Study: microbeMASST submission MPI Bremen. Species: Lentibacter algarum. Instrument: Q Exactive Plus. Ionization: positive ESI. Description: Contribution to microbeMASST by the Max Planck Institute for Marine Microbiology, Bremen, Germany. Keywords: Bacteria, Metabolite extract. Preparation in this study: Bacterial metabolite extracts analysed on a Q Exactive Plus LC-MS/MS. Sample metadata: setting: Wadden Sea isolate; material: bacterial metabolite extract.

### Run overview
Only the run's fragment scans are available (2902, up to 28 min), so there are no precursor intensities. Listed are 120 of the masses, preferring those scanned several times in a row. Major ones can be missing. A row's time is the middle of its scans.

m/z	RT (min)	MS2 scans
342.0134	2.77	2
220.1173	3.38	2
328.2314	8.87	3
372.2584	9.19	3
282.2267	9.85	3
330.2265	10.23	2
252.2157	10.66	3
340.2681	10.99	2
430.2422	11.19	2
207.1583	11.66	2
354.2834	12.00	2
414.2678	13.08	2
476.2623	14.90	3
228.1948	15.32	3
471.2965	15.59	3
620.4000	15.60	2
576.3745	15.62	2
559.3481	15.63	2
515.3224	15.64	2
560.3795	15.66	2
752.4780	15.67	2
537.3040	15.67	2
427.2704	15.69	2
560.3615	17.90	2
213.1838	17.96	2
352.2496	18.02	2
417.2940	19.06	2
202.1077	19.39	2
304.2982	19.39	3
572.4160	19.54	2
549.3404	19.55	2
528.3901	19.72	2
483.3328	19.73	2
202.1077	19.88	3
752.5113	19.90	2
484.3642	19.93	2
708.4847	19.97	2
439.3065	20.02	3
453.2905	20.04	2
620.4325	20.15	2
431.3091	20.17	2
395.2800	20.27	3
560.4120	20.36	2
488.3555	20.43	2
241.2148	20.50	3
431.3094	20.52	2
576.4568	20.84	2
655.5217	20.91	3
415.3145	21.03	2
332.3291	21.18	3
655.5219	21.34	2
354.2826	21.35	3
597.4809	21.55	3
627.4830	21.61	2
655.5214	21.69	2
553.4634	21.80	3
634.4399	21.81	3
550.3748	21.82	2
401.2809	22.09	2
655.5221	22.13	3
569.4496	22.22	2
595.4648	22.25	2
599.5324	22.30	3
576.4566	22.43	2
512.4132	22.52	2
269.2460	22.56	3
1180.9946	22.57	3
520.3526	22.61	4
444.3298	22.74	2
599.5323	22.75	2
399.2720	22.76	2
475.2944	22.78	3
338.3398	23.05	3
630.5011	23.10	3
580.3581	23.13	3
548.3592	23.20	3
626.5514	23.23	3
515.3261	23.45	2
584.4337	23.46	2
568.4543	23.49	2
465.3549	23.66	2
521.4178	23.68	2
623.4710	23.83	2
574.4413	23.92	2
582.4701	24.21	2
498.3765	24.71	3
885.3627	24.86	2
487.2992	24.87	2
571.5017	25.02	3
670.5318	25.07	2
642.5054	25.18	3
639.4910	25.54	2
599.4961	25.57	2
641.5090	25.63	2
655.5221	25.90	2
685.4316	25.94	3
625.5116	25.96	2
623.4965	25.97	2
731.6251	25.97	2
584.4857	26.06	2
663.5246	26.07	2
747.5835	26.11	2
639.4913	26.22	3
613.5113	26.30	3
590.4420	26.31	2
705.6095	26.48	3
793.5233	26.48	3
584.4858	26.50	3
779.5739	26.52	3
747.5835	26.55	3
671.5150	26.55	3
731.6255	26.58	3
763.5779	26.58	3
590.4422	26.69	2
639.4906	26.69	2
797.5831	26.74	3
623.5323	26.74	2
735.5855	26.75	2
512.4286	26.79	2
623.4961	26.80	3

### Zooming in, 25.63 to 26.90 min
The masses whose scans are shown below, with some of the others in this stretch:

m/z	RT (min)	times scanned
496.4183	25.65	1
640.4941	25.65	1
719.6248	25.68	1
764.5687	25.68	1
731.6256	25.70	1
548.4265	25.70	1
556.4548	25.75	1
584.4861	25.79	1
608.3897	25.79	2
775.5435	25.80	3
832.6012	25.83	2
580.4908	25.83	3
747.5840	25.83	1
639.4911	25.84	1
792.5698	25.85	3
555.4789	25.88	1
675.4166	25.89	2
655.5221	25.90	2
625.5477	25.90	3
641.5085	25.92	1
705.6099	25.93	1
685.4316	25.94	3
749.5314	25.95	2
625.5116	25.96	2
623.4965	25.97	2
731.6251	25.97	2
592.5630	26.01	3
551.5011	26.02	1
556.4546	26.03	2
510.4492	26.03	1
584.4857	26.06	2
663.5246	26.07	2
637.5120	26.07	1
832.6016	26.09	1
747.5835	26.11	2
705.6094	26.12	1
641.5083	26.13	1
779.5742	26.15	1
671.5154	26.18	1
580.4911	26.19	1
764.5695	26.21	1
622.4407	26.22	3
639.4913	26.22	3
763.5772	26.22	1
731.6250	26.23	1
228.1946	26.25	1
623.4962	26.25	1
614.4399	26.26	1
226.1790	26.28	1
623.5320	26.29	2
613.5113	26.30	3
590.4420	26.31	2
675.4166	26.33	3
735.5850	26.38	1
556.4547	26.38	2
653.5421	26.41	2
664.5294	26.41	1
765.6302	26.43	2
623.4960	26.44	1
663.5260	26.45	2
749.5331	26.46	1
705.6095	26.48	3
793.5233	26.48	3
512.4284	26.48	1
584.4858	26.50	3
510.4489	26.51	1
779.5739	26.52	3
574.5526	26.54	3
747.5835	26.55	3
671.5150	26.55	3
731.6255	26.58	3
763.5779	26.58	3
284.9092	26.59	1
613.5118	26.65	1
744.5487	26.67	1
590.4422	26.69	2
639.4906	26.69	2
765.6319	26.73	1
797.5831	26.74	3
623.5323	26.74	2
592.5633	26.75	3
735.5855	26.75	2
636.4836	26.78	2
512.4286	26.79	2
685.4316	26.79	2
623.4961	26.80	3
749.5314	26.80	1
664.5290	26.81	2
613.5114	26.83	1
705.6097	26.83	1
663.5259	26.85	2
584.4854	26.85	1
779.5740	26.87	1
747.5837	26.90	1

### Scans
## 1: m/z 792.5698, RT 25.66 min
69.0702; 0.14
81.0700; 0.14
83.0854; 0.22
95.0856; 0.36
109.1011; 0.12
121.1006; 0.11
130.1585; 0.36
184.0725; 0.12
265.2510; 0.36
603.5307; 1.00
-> Ion formula C42H83NO10P+; adduct and structure open.
Fragment ions:
184.0725 C5H15NO4P+
121.1006 C9H13+
109.1011 C8H13+
95.0856 C7H11+
83.0854 C6H11+
81.0700 C6H9+
69.0702 C5H9+

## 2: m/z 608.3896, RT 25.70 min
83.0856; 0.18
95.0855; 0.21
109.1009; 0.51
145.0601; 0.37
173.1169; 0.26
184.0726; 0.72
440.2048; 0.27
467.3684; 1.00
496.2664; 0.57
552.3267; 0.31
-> Ion formula C30H59NO9P+; adduct and structure open.
Fragment ions:
552.3267 C26H51NO9P+ (loss of C4H8)
496.2664 C22H43NO9P+
440.2048 C18H35NO9P+
184.0726 C5H15NO4P+
173.1169 C9H17O3+
109.1009 C8H13+
95.0855 C7H11+
83.0856 C6H11+

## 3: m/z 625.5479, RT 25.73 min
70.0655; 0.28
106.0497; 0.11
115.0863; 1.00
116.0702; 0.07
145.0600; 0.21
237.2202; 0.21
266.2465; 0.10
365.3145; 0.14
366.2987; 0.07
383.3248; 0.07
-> C37H73N2O5+; most likely C37H72N2O5 as [M+H]+. No structure assigned.
Structure candidates for C37H72N2O5 [M+H]+, most likely first:
Ornithine-containing lipid, CC(C)CCCCCCCCCCCC(=O)OC(CCCCCCCCCCCC(C)C)CC(=O)NC(CCCN)C(=O)O 0.15
CCCCCCCCCCCCCCC(CC(=O)NC(CCCN)C(=O)O)OC(=O)CCCCCCCCCCCC(C)C (in silico) 0.06
CCCCCCCCCCCCCCC(=O)OC(CCCCCCCCCCCCCC)CC(=O)NC(CCCN)C(=O)O (in silico) 0.03
other 0.76
Fragment ions:
383.3248 C22H43N2O3+
366.2987 C22H40NO3+
365.3145 C22H41N2O2+
266.2465 C17H32NO+
237.2202 C16H29O+
145.0600 C5H9N2O3+
116.0702 C5H10NO2+
115.0863 C5H11N2O+
106.0497 C3H8NO3+
70.0655 C4H8N+

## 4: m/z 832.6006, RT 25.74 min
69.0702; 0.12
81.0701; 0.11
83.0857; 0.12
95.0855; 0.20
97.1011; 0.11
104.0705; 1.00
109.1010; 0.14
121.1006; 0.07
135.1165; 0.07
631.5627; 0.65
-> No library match. No confident formula. Small ions: 135.1165 C10H15+, 121.1006 C9H13+, 109.1010 C8H13+, 104.0705 C4H10NO2+, 97.1011 C7H13+, 95.0855 C7H11+, 83.0857 C6H11+, 81.0701 C6H9+, 69.0702 C5H9+.

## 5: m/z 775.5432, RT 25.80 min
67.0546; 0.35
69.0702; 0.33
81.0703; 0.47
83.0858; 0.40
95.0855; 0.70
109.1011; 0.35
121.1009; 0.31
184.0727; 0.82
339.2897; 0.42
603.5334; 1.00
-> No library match. No confident formula. Small ions: 121.1009 C9H13+, 109.1011 C8H13+, 95.0855 C7H11+, 83.0858 C6H11+, 81.0703 C6H9+, 69.0702 C5H9+, 67.0546 C5H7+.

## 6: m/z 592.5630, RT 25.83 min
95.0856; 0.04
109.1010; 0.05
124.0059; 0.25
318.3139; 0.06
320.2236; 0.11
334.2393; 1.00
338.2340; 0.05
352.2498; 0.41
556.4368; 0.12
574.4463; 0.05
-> Best ion formula, uncertain: C38H74NO3+. Much of the strong signal is not assigned to this ion.

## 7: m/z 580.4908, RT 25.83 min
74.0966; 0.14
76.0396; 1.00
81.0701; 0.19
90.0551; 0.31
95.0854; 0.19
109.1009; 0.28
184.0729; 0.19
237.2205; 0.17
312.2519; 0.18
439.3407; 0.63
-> [M+H]+ of C35H65NO5; a weak lead is 2-[9-[(Z)-hexadec-9-enoyl]oxyheptadecanoylamino]acetic acid, CCCCCCC=CCCCCCCCC(=O)OC(CCCCCCCC)CCCCCCCC(=O)NCC(=O)O or something close to it.
Structure candidates for C35H65NO5 [M+H]+, most likely first:
2-[9-[(Z)-hexadec-9-enoyl]oxyheptadecanoylamino]acetic acid, CCCCCCC=CCCCCCCCC(=O)OC(CCCCCCCC)CCCCCCCC(=O)NCC(=O)O 0.12
2-[8-[(Z)-heptadec-9-enoyl]oxyhexadecanoylamino]acetic acid, CCCCCCCC=CCCCCCCCC(=O)OC(CCCCCCCC)CCCCCCC(=O)NCC(=O)O 0.07
other 0.81
Fragment ions:
439.3407 C26H47O5+
312.2519 C18H34NO3+
237.2205 C16H29O+
109.1009 C8H13+
95.0854 C7H11+
90.0551 C3H8NO2+
81.0701 C6H9+
76.0396 C2H6NO2+
74.0966 C4H12N+

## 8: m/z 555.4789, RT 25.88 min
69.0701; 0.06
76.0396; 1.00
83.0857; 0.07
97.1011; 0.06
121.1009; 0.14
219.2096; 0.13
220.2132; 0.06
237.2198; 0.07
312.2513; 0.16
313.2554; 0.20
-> [M+H]+ of C33H63NO5; a weak lead is CC(C)CCCCCCCCCCCC(=O)OC(CCCCCCCCCCC(C)C)CC(=O)NCC(=O)O or something close to it. Likely class: Carboxylic acids and derivatives. The selected precursor is its M+1 isotope peak.

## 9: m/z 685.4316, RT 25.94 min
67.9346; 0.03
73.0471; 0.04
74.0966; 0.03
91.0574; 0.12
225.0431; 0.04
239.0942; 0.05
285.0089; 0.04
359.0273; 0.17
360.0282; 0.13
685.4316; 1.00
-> Ion formula C42H63NaO4P+; adduct and structure open. This ion alone may not settle the call.

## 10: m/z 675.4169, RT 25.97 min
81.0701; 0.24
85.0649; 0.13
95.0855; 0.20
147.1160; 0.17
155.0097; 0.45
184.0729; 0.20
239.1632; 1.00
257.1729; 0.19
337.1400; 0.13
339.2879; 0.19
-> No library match. No confident formula. Small ions: 147.1160 C11H15+, 95.0855 C7H11+, 85.0649 C5H9O+, 81.0701 C6H9+.

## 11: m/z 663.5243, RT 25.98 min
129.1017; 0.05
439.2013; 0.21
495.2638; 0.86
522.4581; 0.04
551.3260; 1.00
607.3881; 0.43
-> Ion formula C37H72N2NaO6+; adduct and structure open. This ion alone may not settle the call. Much of the strong signal is not assigned to this ion.

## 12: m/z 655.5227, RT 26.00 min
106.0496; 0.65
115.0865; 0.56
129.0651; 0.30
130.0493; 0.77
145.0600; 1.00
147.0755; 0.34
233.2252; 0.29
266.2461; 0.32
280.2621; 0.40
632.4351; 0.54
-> [M+H]+ of C37H70N2O7; a weak lead is CC(C)CCCCCCCCCCCC(=O)OC(CCCCCCCCCCCC(C)C)CC(=O)NCC(=O)NC(CO)C(=O)O or something close to it.
Structure candidates for C37H70N2O7 [M+H]+, most likely first:
CC(C)CCCCCCCCCCCC(=O)OC(CCCCCCCCCCCC(C)C)CC(=O)NCC(=O)NC(CO)C(=O)O 0.32
other 0.68
Fragment ions:
280.2621 C18H34NO+
233.2252 C17H29+
147.0755 C5H11N2O3+
145.0600 C5H9N2O3+
130.0493 C5H8NO3+
129.0651 C5H9N2O2+
115.0865 C5H11N2O+
106.0496 C3H8NO3+

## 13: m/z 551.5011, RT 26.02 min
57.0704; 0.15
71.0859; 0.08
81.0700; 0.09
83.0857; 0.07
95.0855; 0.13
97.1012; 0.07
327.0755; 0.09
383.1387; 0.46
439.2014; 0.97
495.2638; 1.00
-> Ion formula C35H67O4+; adduct and structure open. Much of the strong signal is not assigned to this ion.

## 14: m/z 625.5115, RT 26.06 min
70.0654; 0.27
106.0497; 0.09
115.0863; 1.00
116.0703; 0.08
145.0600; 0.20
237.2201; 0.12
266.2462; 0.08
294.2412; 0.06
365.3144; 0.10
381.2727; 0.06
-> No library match. Ranked ion formulas (unconfirmed): C36H69N2O6+, score 0.42. Small ions: 145.0600 C5H9N2O3+, 116.0703 C5H10NO2+, 115.0863 C5H11N2O+, 106.0497 C3H8NO3+, 70.0654 C4H8N+. Commonly read as 70.0654 (proline immonium), though other structures fit.

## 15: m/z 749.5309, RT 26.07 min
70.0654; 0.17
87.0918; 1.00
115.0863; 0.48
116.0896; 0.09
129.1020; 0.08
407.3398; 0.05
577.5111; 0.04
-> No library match. No confident formula. Small ions: 129.1020 C6H13N2O+, 115.0863 C5H11N2O+, 87.0918 C4H11N2+, 70.0654 C4H8N+. Commonly read as 70.0654 (proline immonium), though other structures fit.

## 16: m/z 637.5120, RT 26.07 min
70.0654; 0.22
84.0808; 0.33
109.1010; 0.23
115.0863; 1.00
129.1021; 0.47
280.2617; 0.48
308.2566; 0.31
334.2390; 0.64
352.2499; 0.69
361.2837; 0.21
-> C37H69N2O6+; most likely C37H68N2O6 as [M+H]+. No structure assigned. This scan alone may not settle the call.
Fragment ions:
361.2837 C22H37N2O2+
334.2390 C23H30N2+•
308.2566 C19H34NO2+
129.1021 C6H13N2O+
115.0863 C5H11N2O+
109.1010 C8H13+
84.0808 C5H10N+
70.0654 C4H8N+

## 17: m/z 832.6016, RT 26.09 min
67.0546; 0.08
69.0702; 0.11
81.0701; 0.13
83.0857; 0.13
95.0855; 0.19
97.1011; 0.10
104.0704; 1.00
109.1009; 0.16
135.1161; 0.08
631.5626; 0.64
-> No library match. No confident formula. Small ions: 135.1161 C10H15+, 109.1009 C8H13+, 104.0704 C4H10NO2+, 97.1011 C7H13+, 95.0855 C7H11+, 83.0857 C6H11+, 81.0701 C6H9+, 69.0702 C5H9+, 67.0546 C5H7+.

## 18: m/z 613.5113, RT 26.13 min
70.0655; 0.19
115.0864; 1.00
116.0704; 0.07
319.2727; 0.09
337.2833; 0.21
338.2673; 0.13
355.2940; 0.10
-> C35H69N2O6+; most likely C35H68N2O6 as [M+H]+. No structure assigned.
Structure candidates for C35H68N2O6 [M+H]+, most likely first:
CC(C)CCCCCCCCCC(O)CC(=O)OC(CCCCCCCCCC(C)C)CC(=O)NC(CCCN)C(=O)O (in silico) 0.13
other 0.87
Fragment ions:
355.2940 C20H39N2O3+
338.2673 C20H36NO3+
337.2833 C20H37N2O2+
319.2727 C20H35N2O+
116.0704 C5H10NO2+
115.0864 C5H11N2O+
70.0655 C4H8N+

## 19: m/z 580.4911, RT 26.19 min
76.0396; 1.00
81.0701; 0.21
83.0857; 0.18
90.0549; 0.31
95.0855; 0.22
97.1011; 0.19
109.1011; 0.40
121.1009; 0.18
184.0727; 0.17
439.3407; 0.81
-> Ion formula C35H66NO5+; adduct and structure open.
Fragment ions:
439.3407 C26H47O5+
121.1009 C9H13+
109.1011 C8H13+
97.1011 C7H13+
95.0855 C7H11+
90.0549 C3H8NO2+
83.0857 C6H11+
81.0701 C6H9+
76.0396 C2H6NO2+

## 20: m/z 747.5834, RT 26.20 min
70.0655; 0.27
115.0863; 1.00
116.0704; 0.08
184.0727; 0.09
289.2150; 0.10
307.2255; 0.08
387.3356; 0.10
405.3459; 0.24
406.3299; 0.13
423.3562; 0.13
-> Best ion formula, uncertain: C44H79N2O7+.
Fragment ions:
423.3562 C25H47N2O3+
406.3299 C25H44NO3+
405.3459 C25H45N2O2+
387.3356 C25H43N2O+
307.2255 C19H31O3+
289.2150 C19H29O2+
116.0704 C5H10NO2+
115.0863 C5H11N2O+
70.0655 C4H8N+

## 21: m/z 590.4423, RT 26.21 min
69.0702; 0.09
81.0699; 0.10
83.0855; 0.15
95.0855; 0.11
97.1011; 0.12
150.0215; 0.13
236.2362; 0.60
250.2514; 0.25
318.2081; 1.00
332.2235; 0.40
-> [M+H]+ of C32H63NO6S; a weak lead is CC(C)CCCCCCCCCC=CC(O)C(CS(=O)(=O)O)NC(=O)C(O)CCCCCCCCCCC(C)C or something close to it. Likely class: Fatty Acyls.
Structure candidates, most likely first:
CC(C)CCCCCCCCCC=CC(O)C(CS(=O)(=O)O)NC(=O)C(O)CCCCCCCCCCC(C)C as [M+H]+ 0.25
CCCCCCCCCCCCC=CC(O)C(CS(=O)(=O)O)NC(=O)C(O)CCCCCCCCCCCCC as [M+H]+ 0.10
RIF-1, CC(C)CCCCCCCCCCC(O)C(=O)NC(CS(=O)(=O)O)C(O)CC(O)CCCCCCCCCC(C)C as [M+H-H2O]+ 0.03
other 0.62
Fragment ions:
332.2235 C17H34NO3S+
318.2081 C16H32NO3S+
236.2362 C16H30N+
150.0215 C4H8NO3S+
97.1011 C7H13+
95.0855 C7H11+
83.0855 C6H11+
81.0699 C6H9+
69.0702 C5H9+

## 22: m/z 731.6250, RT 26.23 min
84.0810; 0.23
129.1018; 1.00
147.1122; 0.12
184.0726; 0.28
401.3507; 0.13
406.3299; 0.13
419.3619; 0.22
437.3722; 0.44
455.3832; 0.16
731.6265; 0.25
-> Best ion formula, uncertain: C45H83N2O5+.
Structure candidates for C45H82N2O5 [M+H]+, most likely first:
CCCCCCC=CCC=CCCCCCCCC(=O)OC(C=CCCCCCCCCC)CCCCCCCCC(=O)NC(CCCN)C(=O)O 0.23
other 0.77
Fragment ions:
731.6265 C45H83N2O5+ (precursor)
455.3832 C26H51N2O4+
437.3722 C26H49N2O3+
419.3619 C26H47N2O2+
406.3299 C25H44NO3+
401.3507 C26H45N2O+
147.1122 C6H15N2O2+
129.1018 C6H13N2O+
84.0810 C5H10N+

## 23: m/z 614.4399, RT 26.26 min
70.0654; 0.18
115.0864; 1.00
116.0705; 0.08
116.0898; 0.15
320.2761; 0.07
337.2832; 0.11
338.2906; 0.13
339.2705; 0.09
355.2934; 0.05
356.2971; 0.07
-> Ion formula C32H65NNaO6S+; adduct and structure open. This ion alone may not settle the call. Much of the strong signal is not assigned to this ion.

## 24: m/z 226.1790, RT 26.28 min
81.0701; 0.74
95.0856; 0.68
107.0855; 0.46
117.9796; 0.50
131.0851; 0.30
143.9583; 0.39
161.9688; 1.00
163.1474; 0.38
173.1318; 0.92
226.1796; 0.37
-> C13H24NO2+; most likely C13H23NO2 as [M+H]+. No structure assigned.
Fragment ions:
226.1796 C13H24NO2+ (precursor)
173.1318 C13H17+ (loss of 2 H2O + NH3)
163.1474 C12H19+ (loss of CH5NO2)
131.0851 C10H11+
107.0855 C8H11+
95.0856 C7H11+
81.0701 C6H9+

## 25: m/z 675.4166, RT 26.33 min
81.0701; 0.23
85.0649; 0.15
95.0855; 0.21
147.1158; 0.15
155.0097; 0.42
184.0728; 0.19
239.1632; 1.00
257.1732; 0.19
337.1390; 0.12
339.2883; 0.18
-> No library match. No confident formula. Small ions: 95.0855 C7H11+, 85.0649 C5H9O+, 81.0701 C6H9+.

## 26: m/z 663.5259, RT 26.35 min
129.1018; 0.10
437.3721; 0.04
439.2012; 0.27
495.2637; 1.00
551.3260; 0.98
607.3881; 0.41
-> Best ion formula, uncertain: C37H72N2NaO6+. This ion alone may not settle the call. Much of the strong signal is not assigned to this ion.

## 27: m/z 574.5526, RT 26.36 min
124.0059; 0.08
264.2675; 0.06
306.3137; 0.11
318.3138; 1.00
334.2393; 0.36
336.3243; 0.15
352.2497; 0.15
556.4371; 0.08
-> Tentatively the lipid Cer 38:2;O2 (C38H73NO3, [M+H-H2O]+).
Fragment ions:
336.3243 C22H42NO+
318.3138 C22H40N+
264.2675 C18H34N+

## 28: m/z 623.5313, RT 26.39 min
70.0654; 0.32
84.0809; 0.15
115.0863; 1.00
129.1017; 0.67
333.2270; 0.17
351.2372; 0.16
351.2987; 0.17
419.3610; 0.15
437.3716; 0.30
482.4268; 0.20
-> C37H71N2O5+; most likely C37H70N2O5 as [M+H]+. No structure assigned.
Structure candidates for C37H70N2O5 [M+H]+, most likely first:
CCCCCCC=CCCCCCCCC(=O)OC(CCCCCCCC)CCCCCCC(=O)NC(CCCN)C(=O)O 0.13
other 0.87
Fragment ions:
437.3716 C26H49N2O3+
419.3610 C26H47N2O2+
351.2987 C21H39N2O2+
129.1017 C6H13N2O+
115.0863 C5H11N2O+
84.0809 C5H10N+
70.0654 C4H8N+

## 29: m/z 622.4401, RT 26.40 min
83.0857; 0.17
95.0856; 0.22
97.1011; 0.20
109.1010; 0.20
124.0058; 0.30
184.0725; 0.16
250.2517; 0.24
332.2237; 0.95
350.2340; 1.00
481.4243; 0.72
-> Ion formula C32H65NO8P+; adduct and structure open.
Fragment ions:
481.4243 C30H57O4+
250.2517 C17H32N+
184.0725 C5H15NO4P+
109.1010 C8H13+
97.1011 C7H13+
95.0856 C7H11+
83.0857 C6H11+

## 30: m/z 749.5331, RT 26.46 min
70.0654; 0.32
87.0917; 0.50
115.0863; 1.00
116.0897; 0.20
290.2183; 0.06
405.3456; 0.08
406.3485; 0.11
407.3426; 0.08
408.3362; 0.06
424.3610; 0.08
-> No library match. No confident formula. Small ions: 115.0863 C5H11N2O+, 87.0917 C4H11N2+, 70.0654 C4H8N+. Commonly read as 70.0654 (proline immonium), though other structures fit.

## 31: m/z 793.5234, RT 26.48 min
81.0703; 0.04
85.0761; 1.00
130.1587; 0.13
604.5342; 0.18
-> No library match. No confident formula. Small ions: 130.1587 C8H20N+, 85.0761 C4H9N2+.

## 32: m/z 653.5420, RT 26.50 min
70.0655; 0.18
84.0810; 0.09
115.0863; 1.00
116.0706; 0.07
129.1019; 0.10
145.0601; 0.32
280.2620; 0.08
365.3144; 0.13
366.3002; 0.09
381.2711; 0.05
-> C38H73N2O6+; most likely C38H72N2O6 as [M+H]+. No structure assigned. Likely class: Carboxylic acids and derivatives.
Structure candidates for C38H72N2O6 [M+H]+, most likely first:
CC(C)CCCCCCCCCCCC(CC(=O)NC(CCCN)C(=O)O)OC(=O)CC(=O)CCCCCCCCCCC(C)C (in silico) 0.15
other 0.85
Fragment ions:
366.3002 C22H40NO3+
365.3144 C22H41N2O2+
280.2620 C18H34NO+
145.0601 C5H9N2O3+
129.1019 C6H13N2O+
116.0706 C5H10NO2+
115.0863 C5H11N2O+
84.0810 C5H10N+
70.0655 C4H8N+

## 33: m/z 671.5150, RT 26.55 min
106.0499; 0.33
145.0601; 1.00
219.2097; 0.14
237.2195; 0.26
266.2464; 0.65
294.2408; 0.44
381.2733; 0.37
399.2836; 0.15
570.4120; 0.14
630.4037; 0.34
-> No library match. No confident formula. Small ions: 145.0601 C5H9N2O3+, 106.0499 C3H8NO3+.

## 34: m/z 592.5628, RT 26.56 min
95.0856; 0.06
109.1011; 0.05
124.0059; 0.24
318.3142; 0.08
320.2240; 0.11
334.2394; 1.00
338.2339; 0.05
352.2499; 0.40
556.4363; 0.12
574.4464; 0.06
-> Best ion formula, uncertain: C38H74NO3+. Much of the strong signal is not assigned to this ion.

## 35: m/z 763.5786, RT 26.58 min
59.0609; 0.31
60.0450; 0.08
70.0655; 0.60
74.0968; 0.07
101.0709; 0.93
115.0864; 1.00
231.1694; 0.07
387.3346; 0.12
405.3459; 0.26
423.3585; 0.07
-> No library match. No confident formula. Small ions: 115.0864 C5H11N2O+, 101.0709 C4H9N2O+, 74.0968 C4H12N+, 70.0655 C4H8N+, 60.0450 C2H6NO+, 59.0609 C2H7N2+. Commonly read as 70.0655 (proline immonium), though other structures fit.

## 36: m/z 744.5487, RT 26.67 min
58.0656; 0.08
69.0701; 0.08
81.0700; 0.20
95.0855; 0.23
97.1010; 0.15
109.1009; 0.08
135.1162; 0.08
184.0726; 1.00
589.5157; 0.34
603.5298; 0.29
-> Ion formula C41H79NO8P+; adduct and structure open.
Fragment ions:
589.5157 C38H69O4+
184.0726 C5H15NO4P+
135.1162 C10H15+
109.1009 C8H13+
97.1010 C7H13+
95.0855 C7H11+
81.0700 C6H9+
69.0701 C5H9+
58.0656 C3H8N+

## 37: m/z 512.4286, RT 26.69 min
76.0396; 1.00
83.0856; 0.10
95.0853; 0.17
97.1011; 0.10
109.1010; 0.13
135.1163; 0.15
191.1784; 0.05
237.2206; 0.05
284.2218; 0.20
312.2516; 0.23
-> Ion formula C30H58NO5+; adduct and structure open.
Fragment ions:
312.2516 C18H34NO3+
284.2218 C16H30NO3+
237.2206 C16H29O+
191.1784 C14H23+
135.1163 C10H15+
109.1010 C8H13+
97.1011 C7H13+
95.0853 C7H11+
83.0856 C6H11+
76.0396 C2H6NO2+

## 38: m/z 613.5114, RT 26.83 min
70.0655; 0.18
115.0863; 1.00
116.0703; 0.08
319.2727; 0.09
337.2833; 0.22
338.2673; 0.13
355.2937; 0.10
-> C35H69N2O6+; most likely C35H68N2O6 as [M+H]+. No structure assigned.
Structure candidates for C35H68N2O6 [M+H]+, most likely first:
CC(C)CCCCCCCCCC(O)CC(=O)OC(CCCCCCCCCC(C)C)CC(=O)NC(CCCN)C(=O)O (in silico) 0.13
other 0.87
Fragment ions:
355.2937 C20H39N2O3+
338.2673 C20H36NO3+
337.2833 C20H37N2O2+
319.2727 C20H35N2O+
116.0703 C5H10NO2+
115.0863 C5H11N2O+
70.0655 C4H8N+

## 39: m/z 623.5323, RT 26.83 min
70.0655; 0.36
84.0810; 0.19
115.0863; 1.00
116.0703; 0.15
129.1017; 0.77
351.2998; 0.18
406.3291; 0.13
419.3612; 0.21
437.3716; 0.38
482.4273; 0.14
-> C37H71N2O5+; most likely C37H70N2O5 as [M+H]+. No structure assigned.
Structure candidates for C37H70N2O5 [M+H]+, most likely first:
CCCCCCC=CCCCCCCCC(=O)OC(CCCCCCCC)CCCCCCC(=O)NC(CCCN)C(=O)O 0.13
other 0.87
Fragment ions:
437.3716 C26H49N2O3+
419.3612 C26H47N2O2+
351.2998 C21H39N2O2+
129.1017 C6H13N2O+
116.0703 C5H10NO2+
115.0863 C5H11N2O+
84.0810 C5H10N+
70.0655 C4H8N+

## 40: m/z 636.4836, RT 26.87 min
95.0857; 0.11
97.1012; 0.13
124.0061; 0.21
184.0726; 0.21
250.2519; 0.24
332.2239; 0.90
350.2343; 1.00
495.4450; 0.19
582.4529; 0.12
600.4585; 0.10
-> Best ion formula, uncertain: C34H70NO7S+.
Fragment ions:
582.4529 C34H64NO4S+ (loss of 3 H2O)
350.2343 C17H36NO4S+
332.2239 C17H34NO3S+
250.2519 C17H32N+
124.0061 C2H6NO3S+
97.1012 C7H13+
95.0857 C7H11+

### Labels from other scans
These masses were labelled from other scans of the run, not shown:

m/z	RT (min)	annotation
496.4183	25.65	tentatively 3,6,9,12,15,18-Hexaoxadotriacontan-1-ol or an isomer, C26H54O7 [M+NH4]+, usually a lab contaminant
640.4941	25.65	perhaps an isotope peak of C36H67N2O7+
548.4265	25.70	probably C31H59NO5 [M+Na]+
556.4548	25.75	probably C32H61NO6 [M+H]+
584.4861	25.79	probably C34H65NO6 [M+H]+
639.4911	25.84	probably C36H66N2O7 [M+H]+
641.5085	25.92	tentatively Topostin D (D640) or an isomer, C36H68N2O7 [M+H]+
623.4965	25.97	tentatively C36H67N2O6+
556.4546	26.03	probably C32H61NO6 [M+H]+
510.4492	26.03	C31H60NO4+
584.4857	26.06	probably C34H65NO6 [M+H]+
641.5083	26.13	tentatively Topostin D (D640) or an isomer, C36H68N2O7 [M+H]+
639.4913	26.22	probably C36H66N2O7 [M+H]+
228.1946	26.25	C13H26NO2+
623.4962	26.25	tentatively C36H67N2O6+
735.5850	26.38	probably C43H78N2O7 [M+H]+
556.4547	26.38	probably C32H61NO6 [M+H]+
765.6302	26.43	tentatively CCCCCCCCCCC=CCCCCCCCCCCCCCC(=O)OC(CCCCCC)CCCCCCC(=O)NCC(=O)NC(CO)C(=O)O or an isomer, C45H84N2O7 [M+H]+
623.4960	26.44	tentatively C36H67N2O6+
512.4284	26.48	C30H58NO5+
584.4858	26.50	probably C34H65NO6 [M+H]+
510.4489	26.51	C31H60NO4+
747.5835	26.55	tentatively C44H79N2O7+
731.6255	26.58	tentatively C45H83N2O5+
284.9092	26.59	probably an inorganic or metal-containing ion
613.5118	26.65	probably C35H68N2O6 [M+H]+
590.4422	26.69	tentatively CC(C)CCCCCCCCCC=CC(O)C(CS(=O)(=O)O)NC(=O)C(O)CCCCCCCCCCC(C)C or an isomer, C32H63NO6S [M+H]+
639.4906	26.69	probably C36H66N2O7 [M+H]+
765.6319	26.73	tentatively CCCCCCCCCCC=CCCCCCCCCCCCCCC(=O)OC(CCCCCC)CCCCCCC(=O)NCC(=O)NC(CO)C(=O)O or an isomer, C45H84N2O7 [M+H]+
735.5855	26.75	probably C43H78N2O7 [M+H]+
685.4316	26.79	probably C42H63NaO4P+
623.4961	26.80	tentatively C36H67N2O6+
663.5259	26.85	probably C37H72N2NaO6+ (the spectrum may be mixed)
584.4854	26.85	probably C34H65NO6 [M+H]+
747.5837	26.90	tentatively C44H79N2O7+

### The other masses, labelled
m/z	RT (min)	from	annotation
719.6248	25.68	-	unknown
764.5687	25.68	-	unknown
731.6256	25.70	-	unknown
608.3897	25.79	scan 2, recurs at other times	C30H59NO9P+ (perhaps background, or a peak's tail)
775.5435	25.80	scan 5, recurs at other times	unknown (perhaps background, or a peak's tail)
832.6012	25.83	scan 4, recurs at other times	unknown (perhaps background, or a peak's tail)
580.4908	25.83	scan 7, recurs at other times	tentatively 2-[9-[(Z)-hexadec-9-enoyl]oxyheptadecanoylamino]acetic acid or an isomer, C35H65NO5 [M+H]+ (perhaps background, or a peak's tail)
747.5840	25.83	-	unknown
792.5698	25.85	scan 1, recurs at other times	C42H83NO10P+ (perhaps background, or a peak's tail)
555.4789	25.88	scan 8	perhaps an isotope peak of C33H64NO5+
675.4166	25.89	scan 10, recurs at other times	unknown (perhaps background, or a peak's tail)
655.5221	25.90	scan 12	tentatively CC(C)CCCCCCCCCCCC(=O)OC(CCCCCCCCCCCC(C)C)CC(=O)NCC(=O)NC(CO)C(=O)O or an isomer, C37H70N2O7 [M+H]+
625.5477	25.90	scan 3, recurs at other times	probably C37H72N2O5 [M+H]+ (perhaps background, or a peak's tail)
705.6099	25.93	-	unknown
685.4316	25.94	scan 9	probably C42H63NaO4P+
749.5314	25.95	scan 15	unknown
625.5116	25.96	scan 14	unknown
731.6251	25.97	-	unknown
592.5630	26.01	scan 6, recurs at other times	tentatively C38H74NO3+ (the spectrum may be mixed) (perhaps background, or a peak's tail)
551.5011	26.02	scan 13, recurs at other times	probably C35H67O4+ (the spectrum may be mixed) (perhaps background, or a peak's tail)
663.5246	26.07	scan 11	probably C37H72N2NaO6+ (the spectrum may be mixed)
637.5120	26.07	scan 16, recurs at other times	probably C37H68N2O6 [M+H]+ (perhaps background, or a peak's tail)
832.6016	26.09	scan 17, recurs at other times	unknown (perhaps background, or a peak's tail)
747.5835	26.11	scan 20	tentatively C44H79N2O7+
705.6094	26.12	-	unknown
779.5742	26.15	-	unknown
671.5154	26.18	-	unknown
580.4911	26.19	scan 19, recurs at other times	C35H66NO5+ (perhaps background, or a peak's tail)
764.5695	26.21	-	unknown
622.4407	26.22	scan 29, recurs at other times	C32H65NO8P+ (perhaps background, or a peak's tail)
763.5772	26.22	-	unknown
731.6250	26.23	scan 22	tentatively C45H83N2O5+
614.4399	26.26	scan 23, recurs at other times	probably C32H65NNaO6S+ (the spectrum may be mixed) (perhaps background, or a peak's tail)
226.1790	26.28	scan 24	probably C13H23NO2 [M+H]+
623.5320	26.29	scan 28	probably C37H70N2O5 [M+H]+
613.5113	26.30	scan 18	probably C35H68N2O6 [M+H]+
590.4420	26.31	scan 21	tentatively CC(C)CCCCCCCCCC=CC(O)C(CS(=O)(=O)O)NC(=O)C(O)CCCCCCCCCCC(C)C or an isomer, C32H63NO6S [M+H]+
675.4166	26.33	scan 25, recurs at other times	unknown (perhaps background, or a peak's tail)
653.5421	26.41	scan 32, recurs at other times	probably C38H72N2O6 [M+H]+ (perhaps background, or a peak's tail)
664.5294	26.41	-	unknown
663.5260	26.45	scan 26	tentatively C37H72N2NaO6+ (the spectrum may be mixed)
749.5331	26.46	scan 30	unknown
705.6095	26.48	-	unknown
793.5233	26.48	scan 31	unknown
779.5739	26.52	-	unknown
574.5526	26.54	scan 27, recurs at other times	tentatively Cer 38:2;O2, C38H73NO3 [M+H-H2O]+ (perhaps background, or a peak's tail)
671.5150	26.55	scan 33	unknown
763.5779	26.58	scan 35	unknown
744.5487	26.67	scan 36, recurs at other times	C41H79NO8P+ (perhaps background, or a peak's tail)
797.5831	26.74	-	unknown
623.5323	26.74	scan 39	probably C37H70N2O5 [M+H]+
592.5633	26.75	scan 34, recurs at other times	tentatively C38H74NO3+ (the spectrum may be mixed) (perhaps background, or a peak's tail)
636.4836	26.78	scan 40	tentatively C34H70NO7S+
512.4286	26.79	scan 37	C30H58NO5+
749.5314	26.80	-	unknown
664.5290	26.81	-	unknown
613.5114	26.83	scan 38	probably C35H68N2O6 [M+H]+
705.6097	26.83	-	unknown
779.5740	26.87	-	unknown